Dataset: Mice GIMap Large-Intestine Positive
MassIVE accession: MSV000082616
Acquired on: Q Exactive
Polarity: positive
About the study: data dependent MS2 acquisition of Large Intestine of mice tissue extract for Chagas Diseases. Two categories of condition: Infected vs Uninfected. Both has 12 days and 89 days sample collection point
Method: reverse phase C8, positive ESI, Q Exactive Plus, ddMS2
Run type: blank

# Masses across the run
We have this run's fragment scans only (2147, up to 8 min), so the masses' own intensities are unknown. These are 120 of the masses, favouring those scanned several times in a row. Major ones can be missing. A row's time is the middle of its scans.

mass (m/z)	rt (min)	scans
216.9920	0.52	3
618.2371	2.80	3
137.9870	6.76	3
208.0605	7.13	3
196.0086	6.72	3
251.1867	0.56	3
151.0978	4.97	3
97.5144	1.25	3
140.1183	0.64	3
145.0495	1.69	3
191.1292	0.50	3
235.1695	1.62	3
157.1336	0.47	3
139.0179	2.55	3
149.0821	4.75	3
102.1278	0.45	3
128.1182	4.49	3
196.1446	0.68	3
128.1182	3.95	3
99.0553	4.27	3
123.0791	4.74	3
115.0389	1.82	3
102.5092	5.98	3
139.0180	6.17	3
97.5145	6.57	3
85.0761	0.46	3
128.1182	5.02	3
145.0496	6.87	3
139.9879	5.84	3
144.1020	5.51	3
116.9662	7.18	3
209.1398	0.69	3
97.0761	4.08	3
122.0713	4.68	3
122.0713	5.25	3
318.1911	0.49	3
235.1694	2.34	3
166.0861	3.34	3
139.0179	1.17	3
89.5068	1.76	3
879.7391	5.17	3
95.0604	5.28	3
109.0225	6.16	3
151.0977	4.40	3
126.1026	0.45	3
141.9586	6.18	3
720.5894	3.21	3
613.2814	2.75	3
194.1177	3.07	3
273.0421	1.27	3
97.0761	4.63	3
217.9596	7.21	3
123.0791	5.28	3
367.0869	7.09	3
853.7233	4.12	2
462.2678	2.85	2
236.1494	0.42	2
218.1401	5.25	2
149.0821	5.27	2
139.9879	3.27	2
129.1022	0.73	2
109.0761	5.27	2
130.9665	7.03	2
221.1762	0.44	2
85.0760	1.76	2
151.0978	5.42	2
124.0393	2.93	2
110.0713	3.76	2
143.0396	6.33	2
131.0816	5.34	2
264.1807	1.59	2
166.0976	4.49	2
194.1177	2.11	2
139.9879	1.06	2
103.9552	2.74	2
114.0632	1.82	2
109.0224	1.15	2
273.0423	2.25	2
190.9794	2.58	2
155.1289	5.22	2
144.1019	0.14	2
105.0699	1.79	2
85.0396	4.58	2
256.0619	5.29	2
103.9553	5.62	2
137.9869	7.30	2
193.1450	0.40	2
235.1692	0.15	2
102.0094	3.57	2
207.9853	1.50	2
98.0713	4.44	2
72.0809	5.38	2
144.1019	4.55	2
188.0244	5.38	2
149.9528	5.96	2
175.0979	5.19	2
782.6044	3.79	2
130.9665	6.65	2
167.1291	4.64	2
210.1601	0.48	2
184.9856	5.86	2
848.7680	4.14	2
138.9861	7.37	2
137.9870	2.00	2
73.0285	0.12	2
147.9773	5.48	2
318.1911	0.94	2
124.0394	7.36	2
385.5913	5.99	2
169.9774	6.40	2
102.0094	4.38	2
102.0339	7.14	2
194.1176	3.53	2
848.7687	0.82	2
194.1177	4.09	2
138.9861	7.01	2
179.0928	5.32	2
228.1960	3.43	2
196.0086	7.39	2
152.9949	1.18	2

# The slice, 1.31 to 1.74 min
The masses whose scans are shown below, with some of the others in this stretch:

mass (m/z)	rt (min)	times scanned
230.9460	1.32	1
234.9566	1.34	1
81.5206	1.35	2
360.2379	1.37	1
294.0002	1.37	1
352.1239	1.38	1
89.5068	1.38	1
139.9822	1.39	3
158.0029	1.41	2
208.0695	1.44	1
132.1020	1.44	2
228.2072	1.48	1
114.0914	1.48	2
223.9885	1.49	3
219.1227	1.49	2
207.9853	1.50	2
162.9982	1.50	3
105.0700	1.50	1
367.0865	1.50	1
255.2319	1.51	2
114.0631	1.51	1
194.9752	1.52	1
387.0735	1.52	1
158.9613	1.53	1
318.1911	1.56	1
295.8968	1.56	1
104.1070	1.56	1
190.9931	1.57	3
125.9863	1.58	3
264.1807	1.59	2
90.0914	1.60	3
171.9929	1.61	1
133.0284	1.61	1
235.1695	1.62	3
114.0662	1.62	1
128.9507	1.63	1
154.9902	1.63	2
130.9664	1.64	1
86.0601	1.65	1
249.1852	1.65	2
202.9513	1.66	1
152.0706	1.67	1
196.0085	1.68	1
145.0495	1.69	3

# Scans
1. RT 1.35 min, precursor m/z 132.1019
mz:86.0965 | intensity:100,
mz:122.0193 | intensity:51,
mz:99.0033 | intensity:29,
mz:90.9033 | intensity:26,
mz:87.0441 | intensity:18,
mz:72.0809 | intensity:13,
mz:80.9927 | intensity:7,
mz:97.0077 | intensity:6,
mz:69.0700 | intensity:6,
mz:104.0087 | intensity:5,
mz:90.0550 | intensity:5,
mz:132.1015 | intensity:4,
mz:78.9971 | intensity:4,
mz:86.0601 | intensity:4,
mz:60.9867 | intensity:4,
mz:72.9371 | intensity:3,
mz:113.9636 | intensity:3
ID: Likely formula C6H13NO2 ([M+H]+, ion C6H14NO2+).
Structure candidates for C6H13NO2 [M+H]+, most likely first:
- Leucine, CC(C)CC(N)C(=O)O 15%
- Isoleucine, CCC(C)C(N)C(=O)O 13%
- Norleucine, CCCCC(N)C(=O)O 3%
- not listed 69%
Annotated peaks:
- 69.0700 C5H9+ (loss of CH5NO2)
- 72.0809 C4H10N+ (loss of C2H4O2)
- 86.0601 C4H8NO+ (loss of C2H6O)
- 86.0965 C5H12N+ (loss of CH2O2)
- 87.0441 C4H7O2+ (loss of C2H7N)
- 90.0550 C3H8NO2+ (loss of C3H6)
- 132.1015 precursor

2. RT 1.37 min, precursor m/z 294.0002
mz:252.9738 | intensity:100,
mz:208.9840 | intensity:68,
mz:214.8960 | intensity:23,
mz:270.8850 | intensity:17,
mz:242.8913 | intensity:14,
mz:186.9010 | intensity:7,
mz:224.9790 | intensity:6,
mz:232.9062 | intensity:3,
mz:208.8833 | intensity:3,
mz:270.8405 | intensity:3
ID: Reads as inorganic or metal-containing ion.

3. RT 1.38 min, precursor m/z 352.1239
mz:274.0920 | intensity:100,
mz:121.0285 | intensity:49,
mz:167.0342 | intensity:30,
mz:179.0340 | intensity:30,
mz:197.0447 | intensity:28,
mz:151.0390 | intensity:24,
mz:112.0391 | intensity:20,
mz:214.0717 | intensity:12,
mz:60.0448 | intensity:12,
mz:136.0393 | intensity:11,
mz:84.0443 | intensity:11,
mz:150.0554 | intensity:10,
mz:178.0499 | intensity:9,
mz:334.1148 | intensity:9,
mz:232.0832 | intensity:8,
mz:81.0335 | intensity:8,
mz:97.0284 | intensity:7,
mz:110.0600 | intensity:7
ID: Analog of Aceneuramic acid (CC(=O)NC(C(O)CC(=O)C(=O)O)C(O)C(O)C(O)CO); mass difference +42.0106, +C2H2O. That gives C13H21NO10 ([M+H]+). The link is tentative.
Annotated peaks:
- 60.0448 C2H6NO+
- 81.0335 C5H5O+
- 84.0443 C4H6NO+
- 97.0284 C5H5O2+
- 110.0600 C6H8NO+
- 112.0391 C5H6NO2+
- 121.0285 C7H5O2+
- 136.0393 C7H6NO2+
- 150.0554 C8H8NO2+
- 151.0390 C8H7O3+
- 167.0342 C8H7O4+
- 178.0499 C9H8NO3+
- 179.0340 C9H7O4+
- 214.0717 C9H12NO5+
- 274.0920 C11H16NO7+ (loss of C2H6O3)

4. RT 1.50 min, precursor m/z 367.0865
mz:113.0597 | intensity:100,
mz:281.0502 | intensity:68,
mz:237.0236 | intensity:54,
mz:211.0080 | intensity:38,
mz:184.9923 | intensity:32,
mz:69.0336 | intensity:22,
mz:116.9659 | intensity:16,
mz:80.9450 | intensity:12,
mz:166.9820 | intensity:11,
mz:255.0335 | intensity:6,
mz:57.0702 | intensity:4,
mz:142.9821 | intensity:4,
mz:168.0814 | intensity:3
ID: Small ions: 113.0597 C6H9O2+, 69.0336 C4H5O+. No confident formula. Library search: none.

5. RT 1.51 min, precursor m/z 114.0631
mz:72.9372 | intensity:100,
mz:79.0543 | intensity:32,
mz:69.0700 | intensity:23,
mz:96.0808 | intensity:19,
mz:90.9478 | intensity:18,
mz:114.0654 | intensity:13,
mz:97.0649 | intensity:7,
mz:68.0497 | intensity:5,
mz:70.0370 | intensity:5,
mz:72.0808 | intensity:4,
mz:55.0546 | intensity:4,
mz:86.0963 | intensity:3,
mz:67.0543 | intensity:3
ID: Ion formula C6H9O2+; adduct and structure open. What was isolated is the M+1 isotope of that ion.

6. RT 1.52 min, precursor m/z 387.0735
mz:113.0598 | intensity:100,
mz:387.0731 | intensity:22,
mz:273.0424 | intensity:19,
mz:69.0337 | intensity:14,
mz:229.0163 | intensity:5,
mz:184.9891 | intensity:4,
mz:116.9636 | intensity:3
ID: Small ions: 113.0598 C6H9O2+, 69.0337 C4H5O+. Ranked ion formulas (unconfirmed): C14H22NaO7P2+ 0.20. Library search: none.

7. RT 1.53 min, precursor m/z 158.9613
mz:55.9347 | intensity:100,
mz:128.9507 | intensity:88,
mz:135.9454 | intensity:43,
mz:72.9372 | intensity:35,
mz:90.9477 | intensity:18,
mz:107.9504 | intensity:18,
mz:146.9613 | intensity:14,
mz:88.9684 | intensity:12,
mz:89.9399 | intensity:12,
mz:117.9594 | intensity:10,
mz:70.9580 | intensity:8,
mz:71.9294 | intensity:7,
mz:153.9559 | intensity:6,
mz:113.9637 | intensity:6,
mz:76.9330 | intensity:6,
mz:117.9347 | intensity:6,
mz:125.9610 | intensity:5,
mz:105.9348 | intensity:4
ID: Reads as salt cluster ion.

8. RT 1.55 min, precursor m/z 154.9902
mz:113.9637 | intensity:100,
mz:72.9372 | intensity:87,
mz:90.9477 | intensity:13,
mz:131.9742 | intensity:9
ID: Reads as inorganic or metal-containing ion.

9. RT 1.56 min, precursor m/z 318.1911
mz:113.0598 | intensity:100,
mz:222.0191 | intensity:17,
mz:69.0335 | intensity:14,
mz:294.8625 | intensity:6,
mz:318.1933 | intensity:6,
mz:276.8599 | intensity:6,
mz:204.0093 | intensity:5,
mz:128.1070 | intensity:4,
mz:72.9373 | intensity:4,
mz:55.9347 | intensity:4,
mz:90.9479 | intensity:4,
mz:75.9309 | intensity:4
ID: Best ion formula, uncertain: C15H28NO6+.
Annotated peaks:
- 69.0335 C4H5O+
- 113.0598 C6H9O2+
- 318.1933 precursor

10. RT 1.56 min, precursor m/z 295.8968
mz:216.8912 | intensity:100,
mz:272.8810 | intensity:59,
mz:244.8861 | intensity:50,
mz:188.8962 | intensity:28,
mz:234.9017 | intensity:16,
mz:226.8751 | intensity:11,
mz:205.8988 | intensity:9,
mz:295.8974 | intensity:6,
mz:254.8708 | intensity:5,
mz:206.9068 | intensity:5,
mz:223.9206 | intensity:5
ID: Reads as inorganic or metal-containing ion.

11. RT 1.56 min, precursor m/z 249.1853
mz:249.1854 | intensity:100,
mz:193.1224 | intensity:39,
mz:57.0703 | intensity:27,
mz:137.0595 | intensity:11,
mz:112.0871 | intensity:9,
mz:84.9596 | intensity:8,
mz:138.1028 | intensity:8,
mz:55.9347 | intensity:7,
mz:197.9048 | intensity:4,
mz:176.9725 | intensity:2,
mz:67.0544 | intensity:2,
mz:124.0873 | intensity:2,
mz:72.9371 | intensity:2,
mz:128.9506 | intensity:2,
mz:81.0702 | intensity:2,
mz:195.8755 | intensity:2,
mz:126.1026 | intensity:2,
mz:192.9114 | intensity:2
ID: Likely formula C16H24O2 ([M+H]+, ion C16H25O2+).
Structure candidates for C16H24O2 [M+H]+, most likely first:
- 3',5'-Bis(tert-butyl)-4'-hydroxyacetophenone, CC(=O)c1cc(C(C)(C)C)c(O)c(C(C)(C)C)c1 44%
- not listed 56%
Annotated peaks:
- 57.0703 C4H9+
- 67.0544 C5H7+
- 81.0702 C6H9+
- 137.0595 C8H9O2+
- 193.1224 C12H17O2+ (loss of C4H8)
- 249.1854 precursor

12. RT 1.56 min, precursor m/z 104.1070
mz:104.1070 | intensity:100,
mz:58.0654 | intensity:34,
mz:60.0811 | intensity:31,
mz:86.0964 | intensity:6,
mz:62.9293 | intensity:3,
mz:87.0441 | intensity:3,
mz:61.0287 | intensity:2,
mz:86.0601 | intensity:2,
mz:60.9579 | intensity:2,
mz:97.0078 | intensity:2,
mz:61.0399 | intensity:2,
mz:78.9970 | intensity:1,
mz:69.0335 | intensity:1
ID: Ion formula C5H14NO+; adduct and structure open.
Annotated peaks:
- 58.0654 C3H8N+ (loss of C2H6O)
- 60.0811 C3H10N+ (loss of C2H4O)
- 86.0964 C5H12N+ (loss of H2O)
- 104.1070 precursor

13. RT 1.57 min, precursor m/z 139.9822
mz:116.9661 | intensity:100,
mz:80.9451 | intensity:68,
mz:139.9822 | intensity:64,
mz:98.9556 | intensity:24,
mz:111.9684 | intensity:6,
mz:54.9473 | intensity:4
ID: Reads as inorganic or metal-containing ion.

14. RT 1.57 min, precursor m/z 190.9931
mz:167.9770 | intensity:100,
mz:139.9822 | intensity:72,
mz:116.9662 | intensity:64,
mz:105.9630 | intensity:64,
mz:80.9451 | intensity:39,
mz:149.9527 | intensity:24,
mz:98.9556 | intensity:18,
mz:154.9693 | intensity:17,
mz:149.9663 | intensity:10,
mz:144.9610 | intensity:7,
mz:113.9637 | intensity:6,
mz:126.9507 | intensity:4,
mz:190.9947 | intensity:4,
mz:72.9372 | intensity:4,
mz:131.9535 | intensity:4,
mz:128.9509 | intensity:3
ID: Reads as inorganic or metal-containing ion.

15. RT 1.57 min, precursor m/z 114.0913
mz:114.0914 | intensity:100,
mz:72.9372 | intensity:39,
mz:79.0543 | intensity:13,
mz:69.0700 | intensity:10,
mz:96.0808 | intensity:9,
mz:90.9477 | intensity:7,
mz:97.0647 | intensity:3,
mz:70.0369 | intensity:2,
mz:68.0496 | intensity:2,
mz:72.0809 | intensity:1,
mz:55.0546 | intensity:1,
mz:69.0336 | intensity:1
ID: Tentatively Caprolactam, OC1=NCCCCC1 (C6H11NO, [M+H]+).

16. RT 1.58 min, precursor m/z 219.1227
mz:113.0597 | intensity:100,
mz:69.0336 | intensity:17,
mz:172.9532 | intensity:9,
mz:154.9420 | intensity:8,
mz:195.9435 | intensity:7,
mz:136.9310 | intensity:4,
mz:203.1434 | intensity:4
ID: Likely formula C10H18O5 ([M+H]+, ion C10H19O5+). A better scan would help confirm this.
Annotated peaks:
- 69.0336 C4H5O+
- 113.0597 C6H9O2+

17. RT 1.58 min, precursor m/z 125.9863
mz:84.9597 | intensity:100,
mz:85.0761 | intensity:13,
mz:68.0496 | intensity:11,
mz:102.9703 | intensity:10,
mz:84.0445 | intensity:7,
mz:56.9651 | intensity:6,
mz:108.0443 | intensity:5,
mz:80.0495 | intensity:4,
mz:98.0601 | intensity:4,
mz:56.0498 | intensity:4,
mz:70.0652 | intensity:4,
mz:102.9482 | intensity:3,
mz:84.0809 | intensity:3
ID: Likely calcium adduct ion: CaC3H4NO2+.

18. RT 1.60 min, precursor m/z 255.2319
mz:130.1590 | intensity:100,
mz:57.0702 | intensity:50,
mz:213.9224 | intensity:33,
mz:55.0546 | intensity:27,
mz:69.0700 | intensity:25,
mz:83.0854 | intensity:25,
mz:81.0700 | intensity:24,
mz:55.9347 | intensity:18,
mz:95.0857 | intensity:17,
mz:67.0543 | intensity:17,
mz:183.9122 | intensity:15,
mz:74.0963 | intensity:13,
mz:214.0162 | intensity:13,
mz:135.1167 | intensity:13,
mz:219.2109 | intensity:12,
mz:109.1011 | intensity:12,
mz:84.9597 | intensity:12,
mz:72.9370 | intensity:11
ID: Ion formula C16H31O2+; adduct and structure open.
Annotated peaks:
- 55.0546 C4H7+
- 57.0702 C4H9+
- 67.0543 C5H7+
- 69.0700 C5H9+
- 81.0700 C6H9+
- 83.0854 C6H11+
- 95.0857 C7H11+
- 109.1011 C8H13+
- 135.1167 C10H15+
- 219.2109 C16H27+ (loss of 2 H2O)

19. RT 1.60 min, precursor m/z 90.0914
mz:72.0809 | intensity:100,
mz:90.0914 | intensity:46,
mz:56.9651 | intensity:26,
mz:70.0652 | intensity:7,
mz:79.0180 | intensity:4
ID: [M+H]+ of C4H11NO; a weak lead is Dimethylethanolamine, CN(C)CCO or something close to it.
Structure candidates for C4H11NO [M+H]+, most likely first:
- Dimethylethanolamine, CN(C)CCO 49%
- not listed 51%
Annotated peaks:
- 72.0809 C4H10N+ (loss of H2O)
- 90.0914 precursor

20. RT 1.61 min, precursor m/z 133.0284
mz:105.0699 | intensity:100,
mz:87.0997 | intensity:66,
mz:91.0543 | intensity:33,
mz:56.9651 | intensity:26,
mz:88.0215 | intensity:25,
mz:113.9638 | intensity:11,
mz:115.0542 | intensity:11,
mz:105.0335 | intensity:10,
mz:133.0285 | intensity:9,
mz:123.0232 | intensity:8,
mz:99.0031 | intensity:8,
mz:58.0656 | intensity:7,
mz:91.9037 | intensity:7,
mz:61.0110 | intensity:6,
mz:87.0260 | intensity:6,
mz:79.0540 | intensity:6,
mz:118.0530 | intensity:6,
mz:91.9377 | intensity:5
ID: Best ion formula, uncertain: C8H5O2+. May be an in-source fragment.

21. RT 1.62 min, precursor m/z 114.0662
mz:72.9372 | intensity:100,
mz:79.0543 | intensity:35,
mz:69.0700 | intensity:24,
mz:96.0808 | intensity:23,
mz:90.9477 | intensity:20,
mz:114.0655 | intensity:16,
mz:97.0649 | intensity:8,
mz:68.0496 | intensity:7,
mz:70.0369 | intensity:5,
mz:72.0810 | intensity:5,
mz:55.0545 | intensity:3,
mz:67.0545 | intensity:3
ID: Ion formula C4H8N3O+; adduct and structure open.

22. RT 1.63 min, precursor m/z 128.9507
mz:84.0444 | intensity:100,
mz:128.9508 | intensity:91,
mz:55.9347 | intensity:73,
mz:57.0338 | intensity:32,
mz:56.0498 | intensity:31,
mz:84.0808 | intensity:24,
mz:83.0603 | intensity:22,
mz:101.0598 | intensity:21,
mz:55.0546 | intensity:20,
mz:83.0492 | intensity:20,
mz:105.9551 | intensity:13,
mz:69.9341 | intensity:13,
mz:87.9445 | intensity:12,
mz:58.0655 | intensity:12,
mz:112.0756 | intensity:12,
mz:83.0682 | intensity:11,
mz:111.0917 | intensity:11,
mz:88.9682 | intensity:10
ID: No confident formula. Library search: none.

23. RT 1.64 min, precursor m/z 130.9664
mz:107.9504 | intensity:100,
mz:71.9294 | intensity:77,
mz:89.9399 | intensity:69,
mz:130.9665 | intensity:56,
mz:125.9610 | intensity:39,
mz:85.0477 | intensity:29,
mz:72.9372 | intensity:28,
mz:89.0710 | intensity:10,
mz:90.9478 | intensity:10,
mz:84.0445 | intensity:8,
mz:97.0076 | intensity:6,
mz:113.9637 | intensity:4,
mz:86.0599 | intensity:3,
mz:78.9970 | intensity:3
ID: Reads as inorganic or metal-containing ion.

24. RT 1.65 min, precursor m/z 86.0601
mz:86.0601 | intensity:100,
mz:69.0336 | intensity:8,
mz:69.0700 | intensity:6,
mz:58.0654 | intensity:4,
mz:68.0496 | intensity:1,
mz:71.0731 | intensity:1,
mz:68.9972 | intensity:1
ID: Likely formula C4H7NO ([M+H]+, ion C4H8NO+).
Structure candidates, most likely first:
- 2-Pyrrolidinone, OC1=NCCC1 as [M+H]+ 6%
- gamma-Aminobutyric acid, NCCCC(=O)O as [M+H-H2O]+ 4%
- not listed 90%
Annotated peaks:
- 58.0654 C3H8N+ (loss of CO)
- 68.0496 C4H6N+ (loss of H2O)
- 69.0336 C4H5O+ (loss of NH3)
- 86.0601 precursor

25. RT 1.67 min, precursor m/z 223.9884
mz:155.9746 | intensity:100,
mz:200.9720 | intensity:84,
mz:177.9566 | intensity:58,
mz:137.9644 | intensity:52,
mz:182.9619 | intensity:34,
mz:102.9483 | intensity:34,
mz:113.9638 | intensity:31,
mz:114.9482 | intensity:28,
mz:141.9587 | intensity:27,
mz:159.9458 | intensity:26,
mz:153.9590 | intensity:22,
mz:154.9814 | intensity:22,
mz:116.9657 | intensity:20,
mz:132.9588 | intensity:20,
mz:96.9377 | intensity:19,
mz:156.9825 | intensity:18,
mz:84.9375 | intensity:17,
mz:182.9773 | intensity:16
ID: Reads as inorganic or metal-containing ion.

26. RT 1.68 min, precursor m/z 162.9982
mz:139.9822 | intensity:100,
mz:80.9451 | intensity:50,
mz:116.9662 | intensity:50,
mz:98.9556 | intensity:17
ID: Reads as inorganic or metal-containing ion.

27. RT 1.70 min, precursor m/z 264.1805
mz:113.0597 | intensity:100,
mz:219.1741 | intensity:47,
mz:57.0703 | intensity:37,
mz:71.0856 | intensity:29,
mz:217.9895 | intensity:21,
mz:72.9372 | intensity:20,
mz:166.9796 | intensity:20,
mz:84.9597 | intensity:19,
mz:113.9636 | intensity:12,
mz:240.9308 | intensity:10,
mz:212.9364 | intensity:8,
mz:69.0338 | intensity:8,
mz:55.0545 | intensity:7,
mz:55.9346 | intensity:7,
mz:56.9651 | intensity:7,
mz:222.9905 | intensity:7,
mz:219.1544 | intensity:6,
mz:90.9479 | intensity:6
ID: [M+NH4]+ of C12H22O5; a weak lead is 2-[2-(2-ethoxyethoxy)ethoxy]ethyl 2-methylprop-2-enoate, C=C(C)C(=O)OCCOCCOCCOCC or something close to it.
Structure candidates for C12H22O5 [M+NH4]+, most likely first:
- 2-[2-(2-ethoxyethoxy)ethoxy]ethyl 2-methylprop-2-enoate, C=C(C)C(=O)OCCOCCOCCOCC 41%
- not listed 59%
Annotated peaks:
- 55.0545 C4H7+
- 57.0703 C4H9+
- 69.0338 C4H5O+
- 71.0856 C5H11+
- 113.0597 C6H9O2+

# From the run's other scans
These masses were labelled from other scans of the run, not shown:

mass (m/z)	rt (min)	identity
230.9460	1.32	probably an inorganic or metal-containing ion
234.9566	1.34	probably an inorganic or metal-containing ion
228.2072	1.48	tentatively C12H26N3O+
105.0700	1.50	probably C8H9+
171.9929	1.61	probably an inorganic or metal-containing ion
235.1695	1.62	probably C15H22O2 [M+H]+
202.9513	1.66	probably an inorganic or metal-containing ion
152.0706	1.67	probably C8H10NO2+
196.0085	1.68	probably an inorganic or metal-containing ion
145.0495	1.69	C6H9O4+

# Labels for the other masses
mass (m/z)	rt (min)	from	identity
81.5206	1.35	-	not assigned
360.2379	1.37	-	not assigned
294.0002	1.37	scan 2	probably an inorganic or metal-containing ion
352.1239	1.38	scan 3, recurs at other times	probably C13H21NO10 [M+H]+ (perhaps background, or a peak's tail)
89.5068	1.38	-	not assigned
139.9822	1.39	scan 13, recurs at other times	probably an inorganic or metal-containing ion (perhaps background, or a peak's tail)
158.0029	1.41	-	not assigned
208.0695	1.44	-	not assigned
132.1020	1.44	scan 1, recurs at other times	probably C6H13NO2 [M+H]+ (perhaps background, or a peak's tail)
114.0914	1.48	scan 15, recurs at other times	tentatively Caprolactam, C6H11NO [M+H]+, usually a lab contaminant (perhaps background, or a peak's tail)
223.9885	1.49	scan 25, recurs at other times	probably an inorganic or metal-containing ion (perhaps background, or a peak's tail)
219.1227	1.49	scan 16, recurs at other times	probably C10H18O5 [M+H]+ (perhaps background, or a peak's tail)
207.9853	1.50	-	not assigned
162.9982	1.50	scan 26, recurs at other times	probably an inorganic or metal-containing ion (perhaps background, or a peak's tail)
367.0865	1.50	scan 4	not assigned
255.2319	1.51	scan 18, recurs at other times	C16H31O2+ (perhaps background, or a peak's tail)
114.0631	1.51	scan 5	perhaps an isotope peak of C6H9O2+
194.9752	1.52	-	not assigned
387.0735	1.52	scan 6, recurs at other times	not assigned (perhaps background, or a peak's tail)
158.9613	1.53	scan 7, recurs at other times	probably a salt cluster ion (perhaps background, or a peak's tail)
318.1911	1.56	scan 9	tentatively C15H28NO6+
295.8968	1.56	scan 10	probably an inorganic or metal-containing ion
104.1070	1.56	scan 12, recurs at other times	C5H14NO+ (perhaps background, or a peak's tail)
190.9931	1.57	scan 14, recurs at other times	probably an inorganic or metal-containing ion (perhaps background, or a peak's tail)
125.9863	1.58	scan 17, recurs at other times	probably a calcium adduct ion (perhaps background, or a peak's tail)
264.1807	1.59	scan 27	tentatively 2-[2-(2-ethoxyethoxy)ethoxy]ethyl 2-methylprop-2-enoate or an isomer, C12H22O5 [M+NH4]+, usually a lab contaminant
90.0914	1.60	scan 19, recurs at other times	tentatively Dimethylethanolamine or an isomer, C4H11NO [M+H]+ (perhaps background, or a peak's tail)
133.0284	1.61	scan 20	tentatively C8H5O2+
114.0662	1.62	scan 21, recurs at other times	probably C4H8N3O+ (perhaps background, or a peak's tail)
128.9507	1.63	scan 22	not assigned
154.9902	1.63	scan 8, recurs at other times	probably an inorganic or metal-containing ion (perhaps background, or a peak's tail)
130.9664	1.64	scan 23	probably an inorganic or metal-containing ion
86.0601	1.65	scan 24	probably C4H7NO [M+H]+
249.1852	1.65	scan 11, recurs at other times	probably C16H24O2 [M+H]+ (perhaps background, or a peak's tail)